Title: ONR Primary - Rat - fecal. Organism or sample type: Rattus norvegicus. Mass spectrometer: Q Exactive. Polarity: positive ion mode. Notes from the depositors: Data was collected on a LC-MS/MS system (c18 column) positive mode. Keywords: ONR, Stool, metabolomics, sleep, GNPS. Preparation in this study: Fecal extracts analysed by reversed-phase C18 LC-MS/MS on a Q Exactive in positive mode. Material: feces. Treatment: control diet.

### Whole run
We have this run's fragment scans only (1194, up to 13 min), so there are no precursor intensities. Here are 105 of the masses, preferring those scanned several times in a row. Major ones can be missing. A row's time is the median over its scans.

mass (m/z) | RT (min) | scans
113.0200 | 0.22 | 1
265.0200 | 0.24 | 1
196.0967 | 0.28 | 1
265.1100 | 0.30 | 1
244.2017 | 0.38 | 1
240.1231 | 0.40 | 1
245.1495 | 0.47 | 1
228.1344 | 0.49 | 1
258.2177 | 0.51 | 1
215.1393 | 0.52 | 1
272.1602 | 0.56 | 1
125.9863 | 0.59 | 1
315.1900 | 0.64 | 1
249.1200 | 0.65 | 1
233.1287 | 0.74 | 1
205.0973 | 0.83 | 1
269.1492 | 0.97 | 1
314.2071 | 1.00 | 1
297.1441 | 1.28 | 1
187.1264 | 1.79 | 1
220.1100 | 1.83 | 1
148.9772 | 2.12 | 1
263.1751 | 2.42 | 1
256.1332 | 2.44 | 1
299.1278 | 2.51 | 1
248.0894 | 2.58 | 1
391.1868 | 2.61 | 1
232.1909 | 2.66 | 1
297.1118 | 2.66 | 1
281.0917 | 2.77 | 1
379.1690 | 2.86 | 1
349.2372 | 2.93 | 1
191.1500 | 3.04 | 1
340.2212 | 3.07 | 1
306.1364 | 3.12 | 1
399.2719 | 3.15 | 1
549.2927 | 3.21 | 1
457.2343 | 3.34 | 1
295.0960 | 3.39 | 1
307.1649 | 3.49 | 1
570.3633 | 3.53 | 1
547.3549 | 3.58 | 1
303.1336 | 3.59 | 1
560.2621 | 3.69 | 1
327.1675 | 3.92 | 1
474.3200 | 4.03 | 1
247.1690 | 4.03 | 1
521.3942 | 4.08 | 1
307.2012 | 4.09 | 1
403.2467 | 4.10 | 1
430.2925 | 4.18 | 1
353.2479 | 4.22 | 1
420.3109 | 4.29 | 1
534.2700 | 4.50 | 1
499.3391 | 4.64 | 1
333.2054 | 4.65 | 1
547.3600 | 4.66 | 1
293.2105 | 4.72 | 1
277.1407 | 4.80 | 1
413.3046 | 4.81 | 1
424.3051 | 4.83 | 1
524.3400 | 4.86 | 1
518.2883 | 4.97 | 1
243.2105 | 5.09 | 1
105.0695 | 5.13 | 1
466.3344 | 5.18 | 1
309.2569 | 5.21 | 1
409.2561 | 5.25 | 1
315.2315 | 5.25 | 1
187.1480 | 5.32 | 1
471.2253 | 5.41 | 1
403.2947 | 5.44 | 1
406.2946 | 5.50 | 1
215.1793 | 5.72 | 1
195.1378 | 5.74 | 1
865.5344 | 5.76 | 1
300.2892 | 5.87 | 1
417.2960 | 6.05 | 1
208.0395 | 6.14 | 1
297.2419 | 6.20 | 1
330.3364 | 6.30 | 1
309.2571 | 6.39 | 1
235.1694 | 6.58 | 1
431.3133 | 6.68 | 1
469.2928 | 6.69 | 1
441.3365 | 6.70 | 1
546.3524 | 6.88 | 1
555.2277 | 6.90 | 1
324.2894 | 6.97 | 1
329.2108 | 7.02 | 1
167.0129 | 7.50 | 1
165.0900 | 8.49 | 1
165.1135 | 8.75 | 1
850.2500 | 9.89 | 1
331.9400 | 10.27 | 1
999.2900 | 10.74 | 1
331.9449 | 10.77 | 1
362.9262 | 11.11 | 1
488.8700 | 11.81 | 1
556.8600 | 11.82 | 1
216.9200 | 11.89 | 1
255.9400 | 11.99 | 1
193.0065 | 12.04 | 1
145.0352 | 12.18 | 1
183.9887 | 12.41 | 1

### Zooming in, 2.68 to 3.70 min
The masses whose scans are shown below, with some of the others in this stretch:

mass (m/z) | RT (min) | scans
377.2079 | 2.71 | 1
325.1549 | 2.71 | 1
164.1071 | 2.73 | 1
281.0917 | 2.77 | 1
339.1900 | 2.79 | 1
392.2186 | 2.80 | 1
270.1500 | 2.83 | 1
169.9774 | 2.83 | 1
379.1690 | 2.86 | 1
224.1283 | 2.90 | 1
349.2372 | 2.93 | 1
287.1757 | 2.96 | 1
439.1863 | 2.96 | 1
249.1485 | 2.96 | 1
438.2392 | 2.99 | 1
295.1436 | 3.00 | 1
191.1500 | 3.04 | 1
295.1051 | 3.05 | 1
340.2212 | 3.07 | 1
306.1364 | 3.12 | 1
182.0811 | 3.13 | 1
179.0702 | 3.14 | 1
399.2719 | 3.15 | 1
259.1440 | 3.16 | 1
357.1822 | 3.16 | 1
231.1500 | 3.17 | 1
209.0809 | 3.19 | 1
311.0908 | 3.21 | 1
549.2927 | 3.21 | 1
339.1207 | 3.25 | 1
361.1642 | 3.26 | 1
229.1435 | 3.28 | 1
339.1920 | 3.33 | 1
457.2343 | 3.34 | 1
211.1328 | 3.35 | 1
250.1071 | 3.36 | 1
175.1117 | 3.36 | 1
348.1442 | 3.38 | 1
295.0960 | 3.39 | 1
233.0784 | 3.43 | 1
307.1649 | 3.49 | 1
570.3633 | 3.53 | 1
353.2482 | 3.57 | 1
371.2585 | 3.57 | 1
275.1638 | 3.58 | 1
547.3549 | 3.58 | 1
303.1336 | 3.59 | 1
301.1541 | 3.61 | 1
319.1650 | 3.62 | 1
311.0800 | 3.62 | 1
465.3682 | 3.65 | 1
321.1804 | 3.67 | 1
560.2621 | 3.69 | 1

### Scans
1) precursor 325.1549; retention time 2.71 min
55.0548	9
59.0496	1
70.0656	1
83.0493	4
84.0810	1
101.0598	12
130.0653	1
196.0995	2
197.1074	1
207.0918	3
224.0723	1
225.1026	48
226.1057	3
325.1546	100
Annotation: Level 4: C19H20N2O3 | [M+H]+.
Peak assignments:
- 325.1546 precursor
- 225.1026 C14H13N2O+ (C5H8O2 lost)
- 207.0918 C14H11N2+ (C5H10O3 lost)
- 101.0598 C5H9O2+
- 83.0493 C5H7O+
- 55.0548 C4H7+

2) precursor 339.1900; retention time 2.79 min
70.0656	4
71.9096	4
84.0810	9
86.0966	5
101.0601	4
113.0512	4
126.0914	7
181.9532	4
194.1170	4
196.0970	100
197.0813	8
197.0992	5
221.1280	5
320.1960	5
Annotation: Best ion formula, uncertain: C17H27N2O5+. This scan alone may not settle the call. (p = 0.52).
Peak assignments:
- 221.1280 C12H17N2O2+ (C5H10O3 lost)
- 197.0813 C10H13O4+ (C7H14N2O lost)
- 196.0970 C10H14NO3+ (C7H13NO2 lost)
- 194.1170 C11H16NO2+ (C6H11NO3 lost)
- 126.0914 C7H12NO+
- 101.0601 C5H9O2+
- 86.0966 C5H12N+
- 84.0810 C5H10N+
- 70.0656 C4H8N+

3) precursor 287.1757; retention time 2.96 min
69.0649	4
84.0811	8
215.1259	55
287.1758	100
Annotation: Composition C17H23N2O2+; not identified further. This scan alone may not settle the call.

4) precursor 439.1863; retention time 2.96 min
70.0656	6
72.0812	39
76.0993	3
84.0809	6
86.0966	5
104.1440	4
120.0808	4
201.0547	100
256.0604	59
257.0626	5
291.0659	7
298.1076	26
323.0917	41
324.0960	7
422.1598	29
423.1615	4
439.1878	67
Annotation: Best ion formula, uncertain: C24H27N2O6+. (p = 0.88).
Peak assignments:
- 439.1878 precursor
- 422.1598 C24H24NO6+ (NH3 lost)
- 323.0917 C19H15O5+ (C5H12N2O lost)
- 298.1076 C17H16NO4+ (C7H11NO2 lost)
- 291.0659 C18H11O4+ (C6H16N2O2 lost)
- 256.0604 C14H10NO4+ (C10H17NO2 lost)
- 201.0547 C12H9O3+
- 120.0808 C8H10N+
- 86.0966 C5H12N+
- 84.0809 C5H10N+
- 72.0812 C4H10N+
- 70.0656 C4H8N+

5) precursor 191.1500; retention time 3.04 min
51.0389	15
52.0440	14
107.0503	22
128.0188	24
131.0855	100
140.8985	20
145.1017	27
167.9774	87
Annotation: Formula: undetermined. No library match.

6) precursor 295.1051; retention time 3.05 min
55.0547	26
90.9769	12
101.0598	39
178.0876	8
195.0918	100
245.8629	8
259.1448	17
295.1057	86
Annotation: Composition C15H16N2NaO3+; not identified further. Another ion of the same compound would help confirm this. (p = 0.95).
Peak assignments:
- 295.1057 precursor
- 195.0918 C13H11N2+ (C2H5NaO3 lost)
- 101.0598 C5H9O2+ (C10H7N2NaO lost)
- 55.0547 C4H7+

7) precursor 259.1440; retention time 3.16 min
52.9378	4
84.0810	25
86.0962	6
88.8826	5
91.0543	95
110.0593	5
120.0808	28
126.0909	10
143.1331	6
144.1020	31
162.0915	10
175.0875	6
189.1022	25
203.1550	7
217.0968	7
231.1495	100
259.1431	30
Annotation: Composition C15H19N2O2+; not identified further. (p = 0.99).
Possible structures for C15H18N2O2 [M+H]+ (probability):
- 3-benzyl-6-(2-methylpropylidene)piperazine-2,5-dione, CC(C)C=C1NC(=O)C(Cc2ccccc2)NC1=O 0.43
- O=C1NC(Cc2ccccc2)C(=O)N2CCCCC12 0.03
- not listed 0.54
Peak assignments:
- 259.1431 precursor
- 231.1495 C14H19N2O+ (CO lost)
- 217.0968 C12H13N2O2+ (C3H6 lost)
- 203.1550 C13H19N2+ (C2O2 lost)
- 189.1022 C11H13N2O+ (C4H6O lost)
- 175.0875 C10H11N2O+ (C5H8O lost)
- 162.0915 C10H12NO+ (C5H7NO lost)
- 144.1020 C7H14NO2+ (C8H5N lost)
- 126.0909 C7H12NO+ (C8H7NO lost)
- 120.0808 C8H10N+ (C7H9NO2 lost)
- 110.0593 C6H8NO+ (C9H11NO lost)
- 91.0543 C7H7+ (C8H12N2O2 lost)
- 86.0962 C5H12N+ (C10H7NO2 lost)
- 84.0810 C5H10N+ (C10H9NO2 lost)

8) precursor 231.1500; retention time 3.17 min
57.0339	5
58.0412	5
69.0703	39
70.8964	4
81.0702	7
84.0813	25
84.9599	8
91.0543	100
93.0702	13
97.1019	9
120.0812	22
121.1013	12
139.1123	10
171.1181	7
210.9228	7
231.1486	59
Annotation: Candidate ion formulas, none certain: C14H19N2O+, score 0.55. If right, neutral C14H18N2O, [M+H]+. Assuming C14H19N2O+: fragments: 139.1123 C9H15O+, 121.1013 C9H13+, 120.0812 C8H10N+, 97.1019 C7H13+, 93.0702 C7H9+, 91.0543 C7H7+, 84.0813 C5H10N+, 81.0702 C6H9+, 69.0703 C5H9+, 57.0339 C3H5O+. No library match.

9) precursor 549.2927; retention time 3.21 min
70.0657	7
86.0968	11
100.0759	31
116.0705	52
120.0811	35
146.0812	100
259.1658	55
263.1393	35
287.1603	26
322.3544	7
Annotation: Likely formula C27H40N4O8 ([M+H]+, ion C27H41N4O8+). (p = 0.97).
Peak assignments:
- 287.1603 C13H23N2O5+
- 263.1393 C14H19N2O3+
- 259.1658 C12H23N2O4+
- 146.0812 C6H12NO3+
- 120.0811 C8H10N+
- 116.0705 C5H10NO2+
- 100.0759 C5H10NO+
- 86.0968 C5H12N+
- 70.0657 C4H8N+

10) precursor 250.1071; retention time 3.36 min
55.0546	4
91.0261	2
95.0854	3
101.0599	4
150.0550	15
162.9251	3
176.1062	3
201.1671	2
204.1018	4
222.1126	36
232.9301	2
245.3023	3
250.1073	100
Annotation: Composition C13H16NO4+; not identified further. (p = 1.00).
Peak assignments:
- 250.1073 precursor
- 222.1126 C12H16NO3+ (CO lost)
- 204.1018 C12H14NO2+ (CH2O2 lost)
- 176.1062 C11H14NO+ (C2H2O3 lost)
- 150.0550 C8H8NO2+ (C5H8O2 lost)
- 101.0599 C5H9O2+ (C8H7NO2 lost)
- 95.0854 C7H11+ (C6H5NO4 lost)
- 55.0546 C4H7+ (C9H9NO4 lost)

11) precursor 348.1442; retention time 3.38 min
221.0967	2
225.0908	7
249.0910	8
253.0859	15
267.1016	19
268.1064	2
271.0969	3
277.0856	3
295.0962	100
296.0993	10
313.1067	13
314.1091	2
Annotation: Composition C18H22NO6+; not identified further. (p = 0.99).
Peak assignments:
- 313.1067 C18H17O5+ (H2O + NH3 lost)
- 295.0962 C18H15O4+ (2 H2O + NH3 lost)
- 267.1016 C17H15O3+
- 253.0859 C16H13O3+
- 249.0910 C17H13O2+
- 225.0908 C15H13O2+ (C3H9NO4 lost)

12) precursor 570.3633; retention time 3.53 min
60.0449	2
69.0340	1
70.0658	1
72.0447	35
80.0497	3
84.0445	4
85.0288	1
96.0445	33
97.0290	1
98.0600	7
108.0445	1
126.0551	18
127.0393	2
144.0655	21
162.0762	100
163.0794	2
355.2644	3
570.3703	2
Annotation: Likely formula C30H51NO9 ([M+H]+, ion C30H52NO9+). (p = 0.96). Likely class: Steroids and steroid derivatives.
Peak assignments:
- 570.3703 precursor
- 162.0762 C6H12NO4+
- 144.0655 C6H10NO3+
- 126.0551 C6H8NO2+
- 98.0600 C5H8NO+
- 96.0445 C5H6NO+
- 84.0445 C4H6NO+
- 72.0447 C3H6NO+

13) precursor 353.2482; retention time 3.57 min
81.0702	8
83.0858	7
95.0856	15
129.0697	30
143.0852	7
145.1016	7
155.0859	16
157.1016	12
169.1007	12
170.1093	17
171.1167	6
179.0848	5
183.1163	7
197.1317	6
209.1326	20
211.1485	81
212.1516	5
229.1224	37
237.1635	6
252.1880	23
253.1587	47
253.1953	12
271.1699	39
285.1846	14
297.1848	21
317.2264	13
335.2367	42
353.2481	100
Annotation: Composition C24H33O2+; not identified further. (p = 0.94).
Peak assignments:
- 353.2481 precursor
- 335.2367 C24H31O+ (H2O lost)
- 317.2264 C24H29+ (2 H2O lost)
- 297.1848 C20H25O2+ (C4H8 lost)
- 285.1846 C19H25O2+ (C5H8 lost)
- 271.1699 C18H23O2+ (C6H10 lost)
- 253.1953 C19H25+ (C5H8O2 lost)
- 253.1587 C18H21O+ (C6H12O lost)
- 252.1880 C19H24+•
- 237.1635 C18H21+ (C6H12O2 lost)
- 229.1224 C15H17O2+ (C9H16 lost)
- 211.1485 C16H19+ (C8H14O2 lost)
- 209.1326 C16H17+ (C8H16O2 lost)
- 197.1317 C15H17+ (C9H16O2 lost)
- 183.1163 C14H15+ (C10H18O2 lost)
- 179.0848 C14H11+ (C10H22O2 lost)
- 171.1167 C13H15+ (C11H18O2 lost)
- 170.1093 C13H14+•
- 169.1007 C13H13+ (C11H20O2 lost)
- 157.1016 C12H13+ (C12H20O2 lost)
- 155.0859 C12H11+ (C12H22O2 lost)
- 145.1016 C11H13+
- 143.0852 C11H11+
- 129.0697 C10H9+
- 95.0856 C7H11+
- 83.0858 C6H11+
- 81.0702 C6H9+

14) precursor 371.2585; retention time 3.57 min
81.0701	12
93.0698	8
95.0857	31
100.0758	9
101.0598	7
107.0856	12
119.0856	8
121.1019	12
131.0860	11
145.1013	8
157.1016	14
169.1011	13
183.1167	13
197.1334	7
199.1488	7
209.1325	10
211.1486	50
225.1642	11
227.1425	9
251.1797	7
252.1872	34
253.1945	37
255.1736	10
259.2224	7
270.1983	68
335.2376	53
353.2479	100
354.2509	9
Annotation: Composition C24H35O3+; not identified further. (p = 0.99).
Peak assignments:
- 353.2479 C24H33O2+ (H2O lost)
- 335.2376 C24H31O+ (2 H2O lost)
- 270.1983 C19H26O+•
- 255.1736 C18H23O+ (C6H12O2 lost)
- 253.1945 C19H25+ (C5H10O3 lost)
- 252.1872 C19H24+•
- 251.1797 C19H23+ (C5H12O3 lost)
- 227.1425 C16H19O+ (C8H16O2 lost)
- 225.1642 C17H21+ (C7H14O3 lost)
- 211.1486 C16H19+ (C8H16O3 lost)
- 209.1325 C16H17+ (C8H18O3 lost)
- 199.1488 C15H19+ (C9H16O3 lost)
- 197.1334 C15H17+ (C9H18O3 lost)
- 183.1167 C14H15+ (C10H20O3 lost)
- 169.1011 C13H13+
- 157.1016 C12H13+
- 145.1013 C11H13+
- 131.0860 C10H11+
- 121.1019 C9H13+
- 119.0856 C9H11+
- 107.0856 C8H11+
- 101.0598 C5H9O2+
- 95.0857 C7H11+
- 93.0698 C7H9+
- 81.0701 C6H9+

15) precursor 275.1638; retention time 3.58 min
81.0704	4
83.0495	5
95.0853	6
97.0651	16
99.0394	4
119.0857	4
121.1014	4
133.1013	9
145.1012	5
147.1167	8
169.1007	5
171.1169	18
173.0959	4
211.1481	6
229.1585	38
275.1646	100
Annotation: Composition C17H23O3+; not identified further. (p = 1.00).
Peak assignments:
- 275.1646 precursor
- 229.1585 C16H21O+ (CH2O2 lost)
- 211.1481 C16H19+ (CH2O2 + H2O lost)
- 173.0959 C12H13O+ (C5H10O2 lost)
- 171.1169 C13H15+ (C4H8O3 lost)
- 169.1007 C13H13+ (C4H10O3 lost)
- 147.1167 C11H15+ (C6H8O3 lost)
- 145.1012 C11H13+ (C6H10O3 lost)
- 133.1013 C10H13+ (C7H10O3 lost)
- 121.1014 C9H13+ (C8H10O3 lost)
- 119.0857 C9H11+ (C8H12O3 lost)
- 97.0651 C6H9O+ (C11H14O2 lost)
- 95.0853 C7H11+ (C10H12O3 lost)
- 83.0495 C5H7O+ (C12H16O2 lost)
- 81.0704 C6H9+ (C11H14O3 lost)

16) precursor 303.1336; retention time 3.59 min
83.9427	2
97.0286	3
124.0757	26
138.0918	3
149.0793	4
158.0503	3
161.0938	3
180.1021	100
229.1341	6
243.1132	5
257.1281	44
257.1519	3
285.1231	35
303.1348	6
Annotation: Likely formula C16H18N2O4 ([M+H]+, ion C16H19N2O4+). (p = 0.92).
Possible structures for C16H18N2O4 [M+H]+ (probability):
- C=CC1=C(C)C(=CC2=C(C)C(CCC(=O)O)C(=O)N2)NC1=O 0.17
- not listed 0.83
Peak assignments:
- 303.1348 precursor
- 285.1231 C16H17N2O3+ (H2O lost)
- 257.1281 C15H17N2O2+ (CH2O2 lost)
- 243.1132 C14H15N2O2+ (C2H4O2 lost)
- 229.1341 C14H17N2O+ (C2H2O3 lost)
- 180.1021 C10H14NO2+ (C6H5NO2 lost)
- 124.0757 C7H10NO+ (C9H9NO3 lost)

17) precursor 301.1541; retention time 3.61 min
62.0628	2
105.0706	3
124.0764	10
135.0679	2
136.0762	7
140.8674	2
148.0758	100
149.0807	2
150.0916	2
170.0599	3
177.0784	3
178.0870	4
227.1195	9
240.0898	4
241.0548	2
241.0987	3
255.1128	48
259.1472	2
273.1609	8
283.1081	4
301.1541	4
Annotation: Composition C17H21N2O3+; not identified further. (p = 1.00).
Peak assignments:
- 301.1541 precursor
- 273.1609 C16H21N2O2+ (CO lost)
- 255.1128 C15H15N2O2+ (C2H6O lost)
- 148.0758 C9H10NO+ (C8H11NO2 lost)
- 136.0762 C8H10NO+ (C9H11NO2 lost)
- 124.0764 C7H10NO+ (C10H11NO2 lost)

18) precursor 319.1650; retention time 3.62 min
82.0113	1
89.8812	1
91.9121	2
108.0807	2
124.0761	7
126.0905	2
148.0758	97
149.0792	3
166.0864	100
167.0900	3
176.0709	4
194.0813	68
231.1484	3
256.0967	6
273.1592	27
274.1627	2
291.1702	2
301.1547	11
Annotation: Likely formula C17H22N2O4 ([M+H]+, ion C17H23N2O4+). (p = 0.95).
Peak assignments:
- 301.1547 C17H21N2O3+ (H2O lost)
- 273.1592 C16H21N2O2+ (CH2O2 lost)
- 256.0967 C15H14NO3+
- 194.0813 C10H12NO3+ (C7H11NO lost)
- 166.0864 C9H12NO2+ (C8H11NO2 lost)
- 148.0758 C9H10NO+ (C8H13NO3 lost)
- 124.0761 C7H10NO+ (C10H13NO3 lost)

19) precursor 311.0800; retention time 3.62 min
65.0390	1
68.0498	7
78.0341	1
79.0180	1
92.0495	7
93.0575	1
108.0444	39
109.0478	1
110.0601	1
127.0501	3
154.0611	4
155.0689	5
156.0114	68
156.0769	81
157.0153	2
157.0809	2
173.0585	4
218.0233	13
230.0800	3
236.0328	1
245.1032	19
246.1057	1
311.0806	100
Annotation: [M+H]+, C12H14N4O4S, COc1cc(NS(=O)(=O)c2ccc(N)cc2)nc(OC)n1, Sulfadimethoxine [level 2] The spectrum does not separate it from Sulfadoxine (COc1ncnc(NS(=O)(=O)c2ccc(N)cc2)c1OC).
Peak assignments:
- 311.0806 precursor
- 245.1032 C12H13N4O2+ (H2O2S lost)
- 218.0233 C6H8N3O4S+ (C6H7N lost)
- 156.0769 C6H10N3O2+ (C6H5NO2S lost)
- 156.0114 C6H6NO2S+ (C6H9N3O2 lost)
- 154.0611 C6H8N3O2+ (C6H7NO2S lost)
- 127.0501 C5H7N2O2+ (C7H8N2O2S lost)
- 110.0601 C6H8NO+
- 108.0444 C6H6NO+
- 92.0495 C6H6N+
- 65.0390 C5H5+

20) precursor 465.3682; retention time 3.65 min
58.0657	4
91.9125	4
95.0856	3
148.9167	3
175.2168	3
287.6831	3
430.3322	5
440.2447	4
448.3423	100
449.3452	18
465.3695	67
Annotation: Likely formula C27H48N2O4 ([M+H]+, ion C27H49N2O4+). (p = 0.74).
Possible structures for C27H48N2O4 [M+H]+ (probability):
- CC(CCC(=O)NCCCN)C1CCC2C3C(O)C(O)C4CC(O)CCC4(C)C3CCC12C (in silico) 0.15
- CC(CCC(=O)NCCCN)C1C(O)CC2C3C(O)CC4CC(O)CCC4(C)C3CCC21C (in silico) 0.04
- not listed 0.81
Peak assignments:
- 465.3695 precursor
- 448.3423 C27H46NO4+ (NH3 lost)
- 430.3322 C27H44NO3+ (H2O + NH3 lost)
- 58.0657 C3H8N+

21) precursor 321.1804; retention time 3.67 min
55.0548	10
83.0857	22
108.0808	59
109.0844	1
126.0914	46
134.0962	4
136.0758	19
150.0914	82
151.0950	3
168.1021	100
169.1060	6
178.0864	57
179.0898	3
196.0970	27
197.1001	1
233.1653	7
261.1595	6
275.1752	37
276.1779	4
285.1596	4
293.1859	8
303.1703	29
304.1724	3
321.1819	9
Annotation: Likely formula C17H24N2O4 ([M+H]+, ion C17H25N2O4+). (p = 0.92).
Peak assignments:
- 321.1819 precursor
- 303.1703 C17H23N2O3+ (H2O lost)
- 293.1859 C16H25N2O3+ (CO lost)
- 285.1596 C17H21N2O2+ (2 H2O lost)
- 275.1752 C16H23N2O2+ (CH2O2 lost)
- 261.1595 C15H21N2O2+ (C2H4O2 lost)
- 233.1653 C14H21N2O+ (C3H4O3 lost)
- 196.0970 C10H14NO3+ (C7H11NO lost)
- 178.0864 C10H12NO2+ (C7H13NO2 lost)
- 168.1021 C9H14NO2+ (C8H11NO2 lost)
- 150.0914 C9H12NO+ (C8H13NO3 lost)
- 136.0758 C8H10NO+ (C9H15NO3 lost)
- 134.0962 C9H12N+ (C8H13NO4 lost)
- 126.0914 C7H12NO+ (C10H13NO3 lost)
- 108.0808 C7H10N+
- 83.0857 C6H11+
- 55.0548 C4H7+

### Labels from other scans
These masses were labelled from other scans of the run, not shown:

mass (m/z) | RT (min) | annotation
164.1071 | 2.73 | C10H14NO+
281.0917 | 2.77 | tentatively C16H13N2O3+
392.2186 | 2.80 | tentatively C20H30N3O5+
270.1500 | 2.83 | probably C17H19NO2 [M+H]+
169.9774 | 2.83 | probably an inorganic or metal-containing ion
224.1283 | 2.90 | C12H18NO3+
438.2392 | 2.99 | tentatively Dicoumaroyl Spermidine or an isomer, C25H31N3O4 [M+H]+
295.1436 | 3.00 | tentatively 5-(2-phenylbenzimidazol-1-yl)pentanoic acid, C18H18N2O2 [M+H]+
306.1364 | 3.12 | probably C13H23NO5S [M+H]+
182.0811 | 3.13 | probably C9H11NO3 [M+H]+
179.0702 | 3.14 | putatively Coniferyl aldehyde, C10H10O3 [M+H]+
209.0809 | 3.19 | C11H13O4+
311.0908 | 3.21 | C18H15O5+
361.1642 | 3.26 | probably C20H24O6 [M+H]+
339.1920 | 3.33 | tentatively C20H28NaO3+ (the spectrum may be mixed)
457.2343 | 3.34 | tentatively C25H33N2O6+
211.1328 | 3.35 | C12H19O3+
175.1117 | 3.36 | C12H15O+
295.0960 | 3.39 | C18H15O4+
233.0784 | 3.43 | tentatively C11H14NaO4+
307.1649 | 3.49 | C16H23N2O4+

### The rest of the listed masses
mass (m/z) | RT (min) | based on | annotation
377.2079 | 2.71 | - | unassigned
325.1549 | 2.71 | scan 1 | probably C19H20N2O3 [M+H]+
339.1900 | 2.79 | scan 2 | tentatively C17H27N2O5+
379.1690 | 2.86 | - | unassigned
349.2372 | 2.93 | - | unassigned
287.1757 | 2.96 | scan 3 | probably C17H23N2O2+
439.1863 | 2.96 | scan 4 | tentatively C24H27N2O6+
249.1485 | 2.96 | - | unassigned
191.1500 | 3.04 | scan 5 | unassigned
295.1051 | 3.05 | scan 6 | probably C15H16N2NaO3+
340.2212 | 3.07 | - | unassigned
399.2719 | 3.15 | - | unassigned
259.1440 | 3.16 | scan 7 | C15H19N2O2+
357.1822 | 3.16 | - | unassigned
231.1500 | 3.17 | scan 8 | unassigned
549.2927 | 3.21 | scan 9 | probably C27H40N4O8 [M+H]+
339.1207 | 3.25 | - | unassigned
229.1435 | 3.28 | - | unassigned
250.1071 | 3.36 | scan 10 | C13H16NO4+
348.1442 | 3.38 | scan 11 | C18H22NO6+
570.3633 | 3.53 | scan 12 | probably C30H51NO9 [M+H]+
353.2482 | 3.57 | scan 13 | C24H33O2+
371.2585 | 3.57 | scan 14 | C24H35O3+
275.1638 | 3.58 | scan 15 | C17H23O3+
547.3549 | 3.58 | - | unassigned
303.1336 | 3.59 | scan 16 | probably C16H18N2O4 [M+H]+
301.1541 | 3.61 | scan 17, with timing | probably [M+H-H2O]+ of the molecule that gives 319.1650 (C17H22N2O4)
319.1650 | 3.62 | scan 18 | probably C17H22N2O4 [M+H]+
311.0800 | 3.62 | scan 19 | putatively Sulfadimethoxine or an isomer, C12H14N4O4S [M+H]+, often an added standard
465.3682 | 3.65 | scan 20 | probably C27H48N2O4 [M+H]+
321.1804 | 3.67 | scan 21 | probably C17H24N2O4 [M+H]+
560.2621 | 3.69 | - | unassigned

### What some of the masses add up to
- At 3.62 min, 2 masses probably come from one molecule, C17H22N2O4: 319.1650 [M+H]+ and 301.1541 [M+H-H2O]+.